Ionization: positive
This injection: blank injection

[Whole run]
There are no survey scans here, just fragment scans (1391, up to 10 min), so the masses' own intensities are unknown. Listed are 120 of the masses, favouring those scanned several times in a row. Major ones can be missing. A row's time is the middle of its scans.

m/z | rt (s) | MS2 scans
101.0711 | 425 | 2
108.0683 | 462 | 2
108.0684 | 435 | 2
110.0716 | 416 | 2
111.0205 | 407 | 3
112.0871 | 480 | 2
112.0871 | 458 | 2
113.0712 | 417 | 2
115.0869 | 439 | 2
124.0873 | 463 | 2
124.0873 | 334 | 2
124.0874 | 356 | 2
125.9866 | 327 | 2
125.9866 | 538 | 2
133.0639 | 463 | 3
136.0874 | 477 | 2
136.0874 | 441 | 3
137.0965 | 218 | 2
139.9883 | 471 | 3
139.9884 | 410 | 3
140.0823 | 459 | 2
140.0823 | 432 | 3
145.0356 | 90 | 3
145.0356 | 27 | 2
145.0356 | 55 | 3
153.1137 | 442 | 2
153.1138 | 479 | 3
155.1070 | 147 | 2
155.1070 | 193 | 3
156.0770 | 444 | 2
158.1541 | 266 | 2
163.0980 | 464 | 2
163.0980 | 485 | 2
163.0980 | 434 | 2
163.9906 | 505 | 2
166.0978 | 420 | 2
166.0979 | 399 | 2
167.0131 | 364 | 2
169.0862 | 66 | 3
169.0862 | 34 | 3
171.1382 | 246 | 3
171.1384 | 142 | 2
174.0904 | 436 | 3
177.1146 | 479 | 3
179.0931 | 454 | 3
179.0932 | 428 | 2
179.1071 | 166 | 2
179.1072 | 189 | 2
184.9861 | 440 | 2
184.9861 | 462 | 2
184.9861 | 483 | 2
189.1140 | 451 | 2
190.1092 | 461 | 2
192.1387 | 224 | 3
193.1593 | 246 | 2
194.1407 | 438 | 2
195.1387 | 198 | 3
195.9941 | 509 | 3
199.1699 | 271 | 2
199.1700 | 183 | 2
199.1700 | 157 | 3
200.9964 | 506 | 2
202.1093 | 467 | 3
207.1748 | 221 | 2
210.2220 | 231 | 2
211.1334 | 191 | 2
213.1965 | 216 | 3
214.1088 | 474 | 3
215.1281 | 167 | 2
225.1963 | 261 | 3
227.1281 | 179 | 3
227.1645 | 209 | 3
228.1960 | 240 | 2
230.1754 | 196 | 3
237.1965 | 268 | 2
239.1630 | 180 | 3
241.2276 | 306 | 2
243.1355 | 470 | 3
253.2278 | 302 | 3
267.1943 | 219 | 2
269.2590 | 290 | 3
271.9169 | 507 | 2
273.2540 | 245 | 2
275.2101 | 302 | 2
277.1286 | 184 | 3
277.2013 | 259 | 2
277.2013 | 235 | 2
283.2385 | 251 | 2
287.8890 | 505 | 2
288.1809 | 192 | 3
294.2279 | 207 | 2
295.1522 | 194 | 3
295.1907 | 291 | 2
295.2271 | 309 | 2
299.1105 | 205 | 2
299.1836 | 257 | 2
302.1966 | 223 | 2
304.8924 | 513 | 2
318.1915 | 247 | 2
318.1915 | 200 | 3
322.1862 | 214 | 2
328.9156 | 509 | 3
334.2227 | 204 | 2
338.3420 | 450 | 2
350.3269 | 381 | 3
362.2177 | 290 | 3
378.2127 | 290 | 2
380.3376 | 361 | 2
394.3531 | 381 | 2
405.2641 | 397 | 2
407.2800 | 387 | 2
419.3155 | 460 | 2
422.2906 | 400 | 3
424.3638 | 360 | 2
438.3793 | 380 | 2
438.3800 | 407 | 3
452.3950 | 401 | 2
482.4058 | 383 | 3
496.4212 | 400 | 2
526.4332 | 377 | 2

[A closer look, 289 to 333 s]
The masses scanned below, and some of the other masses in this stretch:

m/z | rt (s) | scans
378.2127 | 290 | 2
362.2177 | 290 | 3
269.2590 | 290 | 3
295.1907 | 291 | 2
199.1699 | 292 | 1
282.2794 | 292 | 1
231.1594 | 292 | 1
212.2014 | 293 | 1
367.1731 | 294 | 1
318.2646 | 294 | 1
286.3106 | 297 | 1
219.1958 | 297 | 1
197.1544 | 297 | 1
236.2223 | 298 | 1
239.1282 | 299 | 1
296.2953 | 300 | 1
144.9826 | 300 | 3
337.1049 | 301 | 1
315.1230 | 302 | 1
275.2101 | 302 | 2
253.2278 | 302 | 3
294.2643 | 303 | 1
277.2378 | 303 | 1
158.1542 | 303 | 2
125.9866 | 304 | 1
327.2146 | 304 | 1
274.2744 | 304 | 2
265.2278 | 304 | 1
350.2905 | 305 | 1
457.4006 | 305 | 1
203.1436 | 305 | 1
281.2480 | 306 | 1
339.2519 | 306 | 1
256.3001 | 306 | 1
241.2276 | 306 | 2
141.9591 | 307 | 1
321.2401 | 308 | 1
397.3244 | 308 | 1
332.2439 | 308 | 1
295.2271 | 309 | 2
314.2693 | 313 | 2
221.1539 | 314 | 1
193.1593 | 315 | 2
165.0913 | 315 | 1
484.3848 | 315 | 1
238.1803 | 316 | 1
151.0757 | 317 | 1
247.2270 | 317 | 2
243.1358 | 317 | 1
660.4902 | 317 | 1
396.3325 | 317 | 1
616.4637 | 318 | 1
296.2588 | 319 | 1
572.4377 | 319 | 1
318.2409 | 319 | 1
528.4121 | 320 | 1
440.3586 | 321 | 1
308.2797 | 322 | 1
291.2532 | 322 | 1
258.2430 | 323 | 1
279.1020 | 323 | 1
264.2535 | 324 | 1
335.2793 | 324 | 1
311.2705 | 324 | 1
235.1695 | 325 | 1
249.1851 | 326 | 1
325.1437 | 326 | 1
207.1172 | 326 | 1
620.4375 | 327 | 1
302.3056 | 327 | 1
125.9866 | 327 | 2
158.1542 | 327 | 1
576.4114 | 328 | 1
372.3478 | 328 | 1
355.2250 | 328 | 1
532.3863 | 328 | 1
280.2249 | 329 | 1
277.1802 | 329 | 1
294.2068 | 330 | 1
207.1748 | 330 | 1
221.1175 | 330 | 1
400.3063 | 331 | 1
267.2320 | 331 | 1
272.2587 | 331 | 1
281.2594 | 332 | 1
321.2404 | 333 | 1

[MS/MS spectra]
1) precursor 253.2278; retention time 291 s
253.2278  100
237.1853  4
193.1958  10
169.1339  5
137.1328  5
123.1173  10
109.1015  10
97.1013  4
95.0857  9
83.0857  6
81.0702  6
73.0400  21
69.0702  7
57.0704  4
Tentative composition C15H29N2O+. This scan alone may not settle the call. Confidence 0.77.

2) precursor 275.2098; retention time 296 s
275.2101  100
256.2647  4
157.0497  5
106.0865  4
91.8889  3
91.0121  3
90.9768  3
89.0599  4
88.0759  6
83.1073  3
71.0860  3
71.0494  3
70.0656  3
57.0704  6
Tentative composition C15H28N2NaO+. This ion alone may not settle the call.

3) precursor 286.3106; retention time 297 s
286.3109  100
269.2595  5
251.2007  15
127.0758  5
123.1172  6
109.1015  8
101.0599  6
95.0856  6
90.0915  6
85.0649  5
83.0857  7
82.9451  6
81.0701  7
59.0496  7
Tentative composition C18H40NO+. This spectrum alone may not be enough to confirm it.

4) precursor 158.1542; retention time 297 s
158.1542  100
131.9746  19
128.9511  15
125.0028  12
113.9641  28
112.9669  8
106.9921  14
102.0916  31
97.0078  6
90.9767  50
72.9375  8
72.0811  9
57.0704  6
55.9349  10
Neutral losses: C4H8 to 102.0916. Ion C9H20NO+, likely [M+H]+ of C9H19NO; structure open.

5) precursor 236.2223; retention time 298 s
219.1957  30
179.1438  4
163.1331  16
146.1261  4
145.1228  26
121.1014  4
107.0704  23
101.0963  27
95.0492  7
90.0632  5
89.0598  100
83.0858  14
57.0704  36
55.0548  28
Neutral losses: NH3 to 219.1957. Likely 1-[2-(2-butoxyethoxy)ethoxy]butane, CCCCOCCOCCOCCCC (C12H26O3, [M+NH4]+). Confidence 0.75. Likely class: Organooxygen compounds.
Possible structures for C12H26O3 [M+NH4]+ (probability):
  1-[2-(2-butoxyethoxy)ethoxy]butane, CCCCOCCOCCOCCCC 75%
  other 25%

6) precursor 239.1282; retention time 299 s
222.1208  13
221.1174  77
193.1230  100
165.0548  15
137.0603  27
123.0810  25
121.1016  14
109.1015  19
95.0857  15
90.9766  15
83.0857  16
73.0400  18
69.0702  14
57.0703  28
Ion C13H19O4+, likely [M+H]+ of C13H18O4; structure open. Confidence 0.99.

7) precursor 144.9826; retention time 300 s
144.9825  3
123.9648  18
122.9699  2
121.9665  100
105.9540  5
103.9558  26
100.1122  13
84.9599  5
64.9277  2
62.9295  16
Reads as inorganic or metal-containing ion. Confidence 0.80.

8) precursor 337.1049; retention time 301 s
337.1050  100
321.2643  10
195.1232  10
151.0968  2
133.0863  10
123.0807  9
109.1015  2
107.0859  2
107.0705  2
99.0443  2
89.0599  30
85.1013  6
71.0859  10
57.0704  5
Tentative composition C18H18NaO5+. This ion alone may not settle the call. Confidence 0.78.

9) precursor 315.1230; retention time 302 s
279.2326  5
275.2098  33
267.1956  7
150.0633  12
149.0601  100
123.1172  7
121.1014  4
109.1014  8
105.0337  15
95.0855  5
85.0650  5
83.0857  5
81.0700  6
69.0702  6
Likely Diethylene glycol dibenzoate, O=C(OCCOCCOC(=O)c1ccccc1)c1ccccc1 (C18H18O5, [M+H]+). Confidence 0.80.
Possible structures for C18H18O5 [M+H]+ (probability):
  Diethylene glycol dibenzoate, O=C(OCCOCCOC(=O)c1ccccc1)c1ccccc1 80%
  other 20%

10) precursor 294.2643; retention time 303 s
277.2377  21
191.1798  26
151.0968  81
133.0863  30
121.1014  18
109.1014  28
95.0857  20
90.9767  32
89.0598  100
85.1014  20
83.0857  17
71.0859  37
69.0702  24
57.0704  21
Ion C15H36NO4+, likely [M+NH4]+ of C15H32O4; structure open. Confidence 0.91. Likely class: Organooxygen compounds.
Possible structures for C15H32O4 [M+NH4]+ (probability):
  2-[2-(2-nonoxyethoxy)ethoxy]ethanol, CCCCCCCCCOCCOCCOCCO 49%
  2-[2-[2-(7-methyloctoxy)ethoxy]ethoxy]ethanol, CC(C)CCCCCCOCCOCCOCCO 4%
  2-[2-[2-(6-methyloctoxy)ethoxy]ethoxy]ethanol, CCC(C)CCCCCOCCOCCOCCO 4%
  other 43%

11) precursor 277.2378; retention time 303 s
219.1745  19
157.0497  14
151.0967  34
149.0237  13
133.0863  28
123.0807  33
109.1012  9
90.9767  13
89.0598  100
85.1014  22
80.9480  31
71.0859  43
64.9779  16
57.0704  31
Appears at about the same time as scan 10, and the two masses fit one molecule, C15H32O4, as [M+NH4]+ there and [M+H]+ here. [M+H]+ of C15H32O4; best candidate, uncertain: 2-[2-(2-nonoxyethoxy)ethoxy]ethanol, CCCCCCCCCOCCOCCOCCO. Confidence 0.68. Likely class: Organooxygen compounds.
Possible structures for C15H32O4 [M+H]+ (probability):
  2-[2-(2-nonoxyethoxy)ethoxy]ethanol, CCCCCCCCCOCCOCCOCCO 68%
  other 32%

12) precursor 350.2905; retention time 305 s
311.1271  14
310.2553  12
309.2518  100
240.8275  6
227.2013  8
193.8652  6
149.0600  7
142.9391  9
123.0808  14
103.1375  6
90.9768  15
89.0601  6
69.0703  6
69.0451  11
Small ions: 123.0808 C8H11O+, 89.0601 C4H9O2+, 69.0703 C5H9+, 69.0451 C3H5N2+.

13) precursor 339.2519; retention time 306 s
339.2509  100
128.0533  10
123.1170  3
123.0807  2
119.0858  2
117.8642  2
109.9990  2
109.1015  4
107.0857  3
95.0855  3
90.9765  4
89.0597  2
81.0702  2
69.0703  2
Small ions: 123.1170 C9H15+, 109.1015 C8H13+, 107.0857 C8H11+, 95.0855 C7H11+, 89.0597 C4H9O2+. Possible markers: 89.0597 (polyethylene glycol unit).

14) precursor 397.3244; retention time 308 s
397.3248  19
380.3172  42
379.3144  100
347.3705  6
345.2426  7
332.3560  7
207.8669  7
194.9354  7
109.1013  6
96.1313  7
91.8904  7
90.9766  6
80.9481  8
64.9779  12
Neutral losses: H2O to 379.3144. Small ions: 109.1013 C8H13+.

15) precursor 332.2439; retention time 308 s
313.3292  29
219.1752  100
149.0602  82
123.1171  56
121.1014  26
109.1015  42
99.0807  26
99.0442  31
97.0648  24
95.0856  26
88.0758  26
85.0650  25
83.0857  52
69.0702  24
Tentative composition C17H34NO5+. Confidence 0.81.

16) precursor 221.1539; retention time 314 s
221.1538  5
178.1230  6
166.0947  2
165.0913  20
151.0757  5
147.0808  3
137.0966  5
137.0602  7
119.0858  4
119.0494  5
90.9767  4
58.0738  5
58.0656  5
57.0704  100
Neutral losses: C4H8 to 165.0913. Likely 2,6-Di-tert-butyl-1,4-benzoquinone, CC(C)(C)C1=CC(=O)C=C(C(C)(C)C)C1=O (C14H20O2, [M+H]+). Confidence 0.79. Likely class: Prenol lipids.
Possible structures for C14H20O2 [M+H]+ (probability):
  2,6-Di-tert-butyl-1,4-benzoquinone, CC(C)(C)C1=CC(=O)C=C(C(C)(C)C)C1=O 79%
  CC(C)(C)C1=CC(=O)C(C(C)(C)C)=CC1=O 8%
  other 13%

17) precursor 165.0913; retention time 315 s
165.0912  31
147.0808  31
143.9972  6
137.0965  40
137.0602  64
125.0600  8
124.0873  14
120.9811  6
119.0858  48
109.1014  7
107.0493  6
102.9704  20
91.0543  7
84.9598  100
Neutral losses: H2O to 147.0808, CO to 137.0965, C2H4 to 137.0602, CH2O2 to 119.0858. Ion formula C10H13O2+; adduct and structure open. Possibly formed in the source. Confidence 0.98.

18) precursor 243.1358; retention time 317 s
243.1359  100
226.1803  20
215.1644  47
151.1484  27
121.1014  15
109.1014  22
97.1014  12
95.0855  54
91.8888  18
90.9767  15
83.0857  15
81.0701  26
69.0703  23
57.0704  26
Comes out with scan 16, and the two masses fit one molecule, C14H20O2, as [M+H]+ there and [M+Na]+ here. That would make the ion C14H20NaO2+.

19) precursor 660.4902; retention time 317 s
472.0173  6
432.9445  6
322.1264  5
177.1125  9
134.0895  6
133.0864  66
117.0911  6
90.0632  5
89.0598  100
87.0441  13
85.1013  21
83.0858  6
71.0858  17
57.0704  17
Tentatively CCCCCCCCCCOCCOCCOCCOCCOCCOCCOCCOCCOCCOCCOCCO or a related isomer (C32H66O12, [M+NH4]+). Confidence 0.60. Likely class: Organooxygen compounds.

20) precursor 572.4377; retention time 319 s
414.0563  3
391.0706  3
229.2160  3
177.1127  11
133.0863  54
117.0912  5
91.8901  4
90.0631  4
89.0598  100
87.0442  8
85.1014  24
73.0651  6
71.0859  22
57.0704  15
Tentatively CCCCCCCCCCOCCOCCOCCOCCOCCOCCOCCOCCOCCO or a related isomer (C28H58O10, [M+NH4]+). Confidence 0.53. Likely class: Organooxygen compounds.

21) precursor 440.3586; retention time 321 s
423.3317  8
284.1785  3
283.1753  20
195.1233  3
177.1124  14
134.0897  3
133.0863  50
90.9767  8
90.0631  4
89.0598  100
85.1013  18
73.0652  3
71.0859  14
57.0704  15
Tentatively CCCCCCCCCCOCCOCCOCCOCCOCCOCCO or a related isomer (C22H46O7, [M+NH4]+). Confidence 0.63. Likely class: Organooxygen compounds.

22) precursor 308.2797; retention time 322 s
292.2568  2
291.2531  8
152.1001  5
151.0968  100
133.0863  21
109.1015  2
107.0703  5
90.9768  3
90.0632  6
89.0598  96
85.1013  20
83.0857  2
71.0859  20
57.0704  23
Ion C16H38NO4+, likely [M+NH4]+ of C16H34O4; structure open. Confidence 0.98. Likely class: Organooxygen compounds.
Possible structures for C16H34O4 [M+NH4]+ (probability):
  2-[2-(2-decoxyethoxy)ethoxy]ethanol, CCCCCCCCCCOCCOCCOCCO 49%
  2-[2-[2-(8-methylnonoxy)ethoxy]ethoxy]ethanol, CC(C)CCCCCCCOCCOCCOCCO 14%
  2-[2-[2-(3-methylnonoxy)ethoxy]ethoxy]ethanol, CCCCCCC(C)CCOCCOCCOCCO 6%
  2-[2-[2-(7-methylnonoxy)ethoxy]ethoxy]ethanol, CCC(C)CCCCCCOCCOCCOCCO 4%
  other 27%

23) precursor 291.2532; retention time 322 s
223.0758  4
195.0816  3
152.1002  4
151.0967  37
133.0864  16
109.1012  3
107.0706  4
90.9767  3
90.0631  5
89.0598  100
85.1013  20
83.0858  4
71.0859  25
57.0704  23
Elutes with scan 22, and the two masses fit one molecule, C16H34O4, as [M+NH4]+ there and [M+H]+ here. Tentatively 2-[2-(2-decoxyethoxy)ethoxy]ethanol, CCCCCCCCCCOCCOCCOCCO or a related isomer (C16H34O4, [M+H]+). Confidence 0.53. Likely class: Organooxygen compounds.

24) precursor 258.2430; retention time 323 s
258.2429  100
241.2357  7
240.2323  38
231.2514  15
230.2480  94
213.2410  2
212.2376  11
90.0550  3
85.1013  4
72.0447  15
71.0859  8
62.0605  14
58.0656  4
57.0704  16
Ion C15H32NO2+, likely [M+H]+ of C15H31NO2; structure open. Confidence 0.93. Likely class: Carboxylic acids and derivatives.
Possible structures for C15H31NO2 [M+H]+ (probability):
  CCCCCCCCCCCCN(C=O)CCO (in silico) 20%
  other 80%

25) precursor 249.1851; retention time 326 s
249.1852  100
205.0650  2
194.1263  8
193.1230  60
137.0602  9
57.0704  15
Neutral losses: C4H8 to 193.1230. Likely 3',5'-Bis(tert-butyl)-4'-hydroxyacetophenone, CC(=O)c1cc(C(C)(C)C)c(O)c(C(C)(C)C)c1 (C16H24O2, [M+H]+). Confidence 0.75.
Possible structures for C16H24O2 [M+H]+ (probability):
  3',5'-Bis(tert-butyl)-4'-hydroxyacetophenone, CC(=O)c1cc(C(C)(C)C)c(O)c(C(C)(C)C)c1 75%
  1-(3,5-ditert-butyl-2-hydroxyphenyl)ethanone, CC(=O)c1cc(C(C)(C)C)cc(C(C)(C)C)c1O 3%
  7-tert-butyl-2,2,8-trimethyl-3,4-dihydrochromen-6-ol, Cc1c2c(cc(O)c1C(C)(C)C)CCC(C)(C)O2 3%
  other 19%

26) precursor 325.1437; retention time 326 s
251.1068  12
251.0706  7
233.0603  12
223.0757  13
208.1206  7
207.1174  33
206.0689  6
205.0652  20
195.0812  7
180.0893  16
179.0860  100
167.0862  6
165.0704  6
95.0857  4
Ion formula C20H21O4+; adduct and structure open. Confidence 1.00.

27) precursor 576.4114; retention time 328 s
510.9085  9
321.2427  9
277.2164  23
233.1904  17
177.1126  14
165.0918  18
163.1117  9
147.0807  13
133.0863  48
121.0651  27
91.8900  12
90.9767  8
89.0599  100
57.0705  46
Tentatively CCCCCCCCc1ccc(OCCOCCOCCOCCOCCOCCOCCOCCO)cc1 or a related isomer (C30H54O9, [M+NH4]+). Confidence 0.52. Likely class: Benzene and substituted derivatives.

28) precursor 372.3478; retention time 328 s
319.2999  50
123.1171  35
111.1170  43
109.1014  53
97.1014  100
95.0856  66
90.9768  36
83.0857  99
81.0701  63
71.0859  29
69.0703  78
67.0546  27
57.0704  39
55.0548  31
Ion formula C22H46NO3+; adduct and structure open. Confidence 0.99.

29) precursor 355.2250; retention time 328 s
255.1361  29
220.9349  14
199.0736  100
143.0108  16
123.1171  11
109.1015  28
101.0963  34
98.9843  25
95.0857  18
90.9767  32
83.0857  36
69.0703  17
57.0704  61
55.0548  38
Ion C16H36O6P+, likely [M+H]+ of C16H35O6P; structure open. Confidence 0.88.
Possible structures for C16H35O6P [M+H]+ (probability):
  CCCCOCCOP(=O)(OCCCC)OCCOCCCC (in silico) 21%
  other 79%

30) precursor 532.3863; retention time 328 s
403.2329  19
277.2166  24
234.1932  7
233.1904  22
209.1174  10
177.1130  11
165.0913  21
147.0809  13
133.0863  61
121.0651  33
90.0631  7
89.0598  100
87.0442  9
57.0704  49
Likely CC(C)(C)CC(C)(C)c1ccc(OCCOCCOCCOCCOCCOCCOCCO)cc1 (C28H50O8, [M+NH4]+). Confidence 0.77. Likely class: Benzene and substituted derivatives.
Possible structures for C28H50O8 [M+NH4]+ (probability):
  CC(C)(C)CC(C)(C)c1ccc(OCCOCCOCCOCCOCCOCCOCCO)cc1 77%
  other 23%

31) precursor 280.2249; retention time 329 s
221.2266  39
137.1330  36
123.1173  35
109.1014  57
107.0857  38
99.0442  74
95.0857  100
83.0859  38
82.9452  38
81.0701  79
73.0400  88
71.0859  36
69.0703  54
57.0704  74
Ion C15H31NNaO2+, likely [M+Na]+ of C15H31NO2; structure open. This ion alone may not settle the call. Confidence 0.71.

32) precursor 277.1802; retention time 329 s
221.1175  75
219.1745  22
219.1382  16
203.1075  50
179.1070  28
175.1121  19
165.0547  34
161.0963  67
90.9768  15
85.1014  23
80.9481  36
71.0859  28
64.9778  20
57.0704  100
Neutral losses: C4H8 to 221.1175. Ion C17H25O3+, likely [M+H]+ of C17H24O3; structure open. Confidence 0.85.

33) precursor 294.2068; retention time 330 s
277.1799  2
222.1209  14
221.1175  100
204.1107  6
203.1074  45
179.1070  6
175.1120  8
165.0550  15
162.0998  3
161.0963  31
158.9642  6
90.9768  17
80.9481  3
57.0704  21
Elutes with scan 32, and the two masses fit one molecule, C17H24O3, as [M+H]+ there and [M+NH4]+ here. That would make the ion C17H28NO3+.

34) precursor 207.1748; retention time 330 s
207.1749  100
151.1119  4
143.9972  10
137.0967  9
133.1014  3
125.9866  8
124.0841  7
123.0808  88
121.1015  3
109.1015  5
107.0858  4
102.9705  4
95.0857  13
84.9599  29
Ion formula C14H23O+; adduct and structure open. Confidence 0.94.

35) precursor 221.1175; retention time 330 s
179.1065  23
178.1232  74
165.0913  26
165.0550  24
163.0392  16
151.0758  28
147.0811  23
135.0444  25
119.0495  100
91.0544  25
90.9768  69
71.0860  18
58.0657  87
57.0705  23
Neutral losses: C2H2O to 179.1065, C4H8 to 165.0550. Ion C13H17O3+, likely [M+H]+ of C13H16O3; structure open. Confidence 0.81.

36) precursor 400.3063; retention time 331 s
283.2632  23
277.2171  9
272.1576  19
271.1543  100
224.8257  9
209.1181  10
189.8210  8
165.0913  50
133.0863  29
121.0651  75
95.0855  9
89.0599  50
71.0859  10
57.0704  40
Likely Triton X-45(n=4), CC(C)(C)CC(C)(C)c1ccc(OCCOCCOCCOCCO)cc1 (C22H38O5, [M+NH4]+). Confidence 0.76. Likely class: Benzene and substituted derivatives.
Possible structures for C22H38O5 [M+NH4]+ (probability):
  Triton X-45(n=4), CC(C)(C)CC(C)(C)c1ccc(OCCOCCOCCOCCO)cc1 76%
  other 24%

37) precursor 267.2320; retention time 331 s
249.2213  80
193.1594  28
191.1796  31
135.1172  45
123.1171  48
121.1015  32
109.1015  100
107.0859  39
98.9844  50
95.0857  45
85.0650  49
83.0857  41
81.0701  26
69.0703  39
Ion formula C17H31O2+; adduct and structure open. Confidence 0.99.

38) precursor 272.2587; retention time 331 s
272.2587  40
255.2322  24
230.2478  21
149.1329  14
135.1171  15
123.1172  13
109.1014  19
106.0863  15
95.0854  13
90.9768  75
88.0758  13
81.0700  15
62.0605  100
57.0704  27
NAE 14:0, C16H33NO2, [M+H]+; N-acylethanolamine by its class-specific fragments.

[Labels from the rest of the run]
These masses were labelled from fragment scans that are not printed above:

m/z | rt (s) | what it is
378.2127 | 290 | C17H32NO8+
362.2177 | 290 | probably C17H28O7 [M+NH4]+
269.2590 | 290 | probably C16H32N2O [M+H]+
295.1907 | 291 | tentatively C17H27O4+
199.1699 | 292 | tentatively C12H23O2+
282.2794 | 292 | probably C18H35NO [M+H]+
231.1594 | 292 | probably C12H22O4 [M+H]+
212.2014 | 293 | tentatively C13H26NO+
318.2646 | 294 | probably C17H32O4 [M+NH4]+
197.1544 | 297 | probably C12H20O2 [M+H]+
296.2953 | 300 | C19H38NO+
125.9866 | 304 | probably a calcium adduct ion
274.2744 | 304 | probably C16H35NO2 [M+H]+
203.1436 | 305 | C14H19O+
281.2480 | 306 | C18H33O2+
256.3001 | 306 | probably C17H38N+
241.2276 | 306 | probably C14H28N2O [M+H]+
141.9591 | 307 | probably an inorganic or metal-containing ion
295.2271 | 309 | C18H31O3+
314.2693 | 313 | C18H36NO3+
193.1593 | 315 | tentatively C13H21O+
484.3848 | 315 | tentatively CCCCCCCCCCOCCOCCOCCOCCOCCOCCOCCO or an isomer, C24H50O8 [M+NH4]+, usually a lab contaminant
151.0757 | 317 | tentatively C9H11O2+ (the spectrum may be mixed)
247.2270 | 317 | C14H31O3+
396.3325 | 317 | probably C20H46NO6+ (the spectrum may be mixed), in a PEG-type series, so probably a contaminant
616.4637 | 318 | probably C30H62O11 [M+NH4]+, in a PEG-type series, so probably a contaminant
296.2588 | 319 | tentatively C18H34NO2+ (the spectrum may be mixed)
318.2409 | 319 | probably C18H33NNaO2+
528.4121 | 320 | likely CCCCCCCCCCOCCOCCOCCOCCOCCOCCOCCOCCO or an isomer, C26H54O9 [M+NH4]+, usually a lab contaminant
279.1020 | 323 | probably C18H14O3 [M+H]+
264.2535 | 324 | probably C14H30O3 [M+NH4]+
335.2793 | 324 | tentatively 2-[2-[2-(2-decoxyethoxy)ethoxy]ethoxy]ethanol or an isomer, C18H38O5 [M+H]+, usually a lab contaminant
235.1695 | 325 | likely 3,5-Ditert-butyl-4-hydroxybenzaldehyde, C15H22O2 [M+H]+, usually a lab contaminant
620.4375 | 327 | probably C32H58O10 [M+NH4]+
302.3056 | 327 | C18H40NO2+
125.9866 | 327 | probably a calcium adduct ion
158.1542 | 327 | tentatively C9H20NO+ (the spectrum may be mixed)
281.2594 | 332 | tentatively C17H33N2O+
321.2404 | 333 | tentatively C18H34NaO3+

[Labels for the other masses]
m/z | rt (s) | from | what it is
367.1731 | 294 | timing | probably [M+Na]+ of the molecule that gives 362.2177 (C17H28O7)
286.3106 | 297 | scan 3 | tentatively C18H40NO+
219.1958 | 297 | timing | probably [M+H]+ of the molecule that gives 236.2223 (likely 1-[2-(2-butoxyethoxy)ethoxy]butane), usually a lab contaminant
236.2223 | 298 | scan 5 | likely 1-[2-(2-butoxyethoxy)ethoxy]butane, C12H26O3 [M+NH4]+, usually a lab contaminant
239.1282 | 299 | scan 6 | probably C13H18O4 [M+H]+
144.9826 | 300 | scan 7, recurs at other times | probably an inorganic or metal-containing ion (perhaps background, or a peak's tail)
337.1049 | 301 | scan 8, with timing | probably [M+Na]+ of the molecule that gives 315.1230 (likely Diethylene glycol dibenzoate), usually a lab contaminant
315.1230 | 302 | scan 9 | likely Diethylene glycol dibenzoate, C18H18O5 [M+H]+, usually a lab contaminant
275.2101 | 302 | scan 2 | tentatively C15H28N2NaO+
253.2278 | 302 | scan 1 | tentatively C15H29N2O+
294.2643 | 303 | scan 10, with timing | probably [M+NH4]+ of the molecule that gives 277.2378 (tentatively 2-[2-(2-nonoxyethoxy)ethoxy]ethanol), usually a lab contaminant
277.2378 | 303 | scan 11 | tentatively 2-[2-(2-nonoxyethoxy)ethoxy]ethanol, C15H32O4 [M+H]+, usually a lab contaminant
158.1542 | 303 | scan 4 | probably C9H19NO [M+H]+
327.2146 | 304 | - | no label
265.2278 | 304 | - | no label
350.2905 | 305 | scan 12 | no label
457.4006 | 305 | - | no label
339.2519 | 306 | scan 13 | no label
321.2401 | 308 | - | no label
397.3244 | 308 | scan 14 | no label
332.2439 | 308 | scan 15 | tentatively C17H34NO5+
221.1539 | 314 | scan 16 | likely 2,6-Di-tert-butyl-1,4-benzoquinone, C14H20O2 [M+H]+, usually a lab contaminant
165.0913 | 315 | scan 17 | C10H13O2+
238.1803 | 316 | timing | probably [M+NH4]+ of the molecule that gives 221.1539 (likely 2,6-Di-tert-butyl-1,4-benzoquinone), usually a lab contaminant
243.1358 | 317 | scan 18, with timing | probably [M+Na]+ of the molecule that gives 221.1539 (likely 2,6-Di-tert-butyl-1,4-benzoquinone), usually a lab contaminant
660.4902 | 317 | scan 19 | tentatively CCCCCCCCCCOCCOCCOCCOCCOCCOCCOCCOCCOCCOCCOCCO or an isomer, C32H66O12 [M+NH4]+, usually a lab contaminant
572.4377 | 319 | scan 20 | tentatively CCCCCCCCCCOCCOCCOCCOCCOCCOCCOCCOCCOCCO or an isomer, C28H58O10 [M+NH4]+, usually a lab contaminant
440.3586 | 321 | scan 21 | tentatively CCCCCCCCCCOCCOCCOCCOCCOCCOCCO or an isomer, C22H46O7 [M+NH4]+, usually a lab contaminant
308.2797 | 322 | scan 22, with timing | probably [M+NH4]+ of the molecule that gives 291.2532 (tentatively 2-[2-(2-decoxyethoxy)ethoxy]ethanol or an isomer), usually a lab contaminant
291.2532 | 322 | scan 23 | tentatively 2-[2-(2-decoxyethoxy)ethoxy]ethanol or an isomer, C16H34O4 [M+H]+, usually a lab contaminant
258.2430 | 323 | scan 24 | probably C15H31NO2 [M+H]+
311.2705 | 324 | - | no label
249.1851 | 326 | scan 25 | likely 3',5'-Bis(tert-butyl)-4'-hydroxyacetophenone, C16H24O2 [M+H]+, usually a lab contaminant
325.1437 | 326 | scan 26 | C20H21O4+
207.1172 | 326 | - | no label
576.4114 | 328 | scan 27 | tentatively CCCCCCCCc1ccc(OCCOCCOCCOCCOCCOCCOCCOCCO)cc1 or an isomer, C30H54O9 [M+NH4]+, usually a lab contaminant
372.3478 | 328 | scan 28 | C22H46NO3+
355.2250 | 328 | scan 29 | probably C16H35O6P [M+H]+
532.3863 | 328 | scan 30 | likely CC(C)(C)CC(C)(C)c1ccc(OCCOCCOCCOCCOCCOCCOCCO)cc1, C28H50O8 [M+NH4]+, usually a lab contaminant
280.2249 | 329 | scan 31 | probably C15H31NO2 [M+Na]+
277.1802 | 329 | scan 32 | probably C17H24O3 [M+H]+
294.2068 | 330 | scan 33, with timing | probably [M+NH4]+ of the molecule that gives 277.1802 (C17H24O3)
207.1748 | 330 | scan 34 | C14H23O+
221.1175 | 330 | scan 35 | probably C13H16O3 [M+H]+
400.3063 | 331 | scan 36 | likely Triton X-45(n=4), C22H38O5 [M+NH4]+, usually a lab contaminant
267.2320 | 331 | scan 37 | C17H31O2+
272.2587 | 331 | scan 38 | NAE 14:0, C16H33NO2 [M+H]+

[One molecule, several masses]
- At 290 s, 2 masses probably come from one molecule, C17H28O7: 362.2177 [M+NH4]+ and 367.1731 [M+Na]+.
- At 298 s, 2 masses probably come from one molecule, likely 1-[2-(2-butoxyethoxy)ethoxy]butane (C12H26O3), usually a lab contaminant: 236.2223 [M+NH4]+ and 219.1958 [M+H]+.
- At 302 s, 2 masses probably come from one molecule, likely Diethylene glycol dibenzoate (C18H18O5), usually a lab contaminant: 315.1230 [M+H]+ and 337.1049 [M+Na]+.
- At 303 s, 2 masses probably come from one molecule, tentatively 2-[2-(2-nonoxyethoxy)ethoxy]ethanol (C15H32O4), usually a lab contaminant: 277.2378 [M+H]+ and 294.2643 [M+NH4]+.
- At 314 s, 3 masses probably come from one molecule, likely 2,6-Di-tert-butyl-1,4-benzoquinone (C14H20O2), usually a lab contaminant: 221.1539 [M+H]+, 243.1358 [M+Na]+ and 238.1803 [M+NH4]+.
- At 322 s, 2 masses probably come from one molecule, tentatively 2-[2-(2-decoxyethoxy)ethoxy]ethanol or an isomer (C16H34O4), usually a lab contaminant: 291.2532 [M+H]+ and 308.2797 [M+NH4]+.
- At 329 s, 2 masses probably come from one molecule, C17H24O3: 277.1802 [M+H]+ and 294.2068 [M+NH4]+.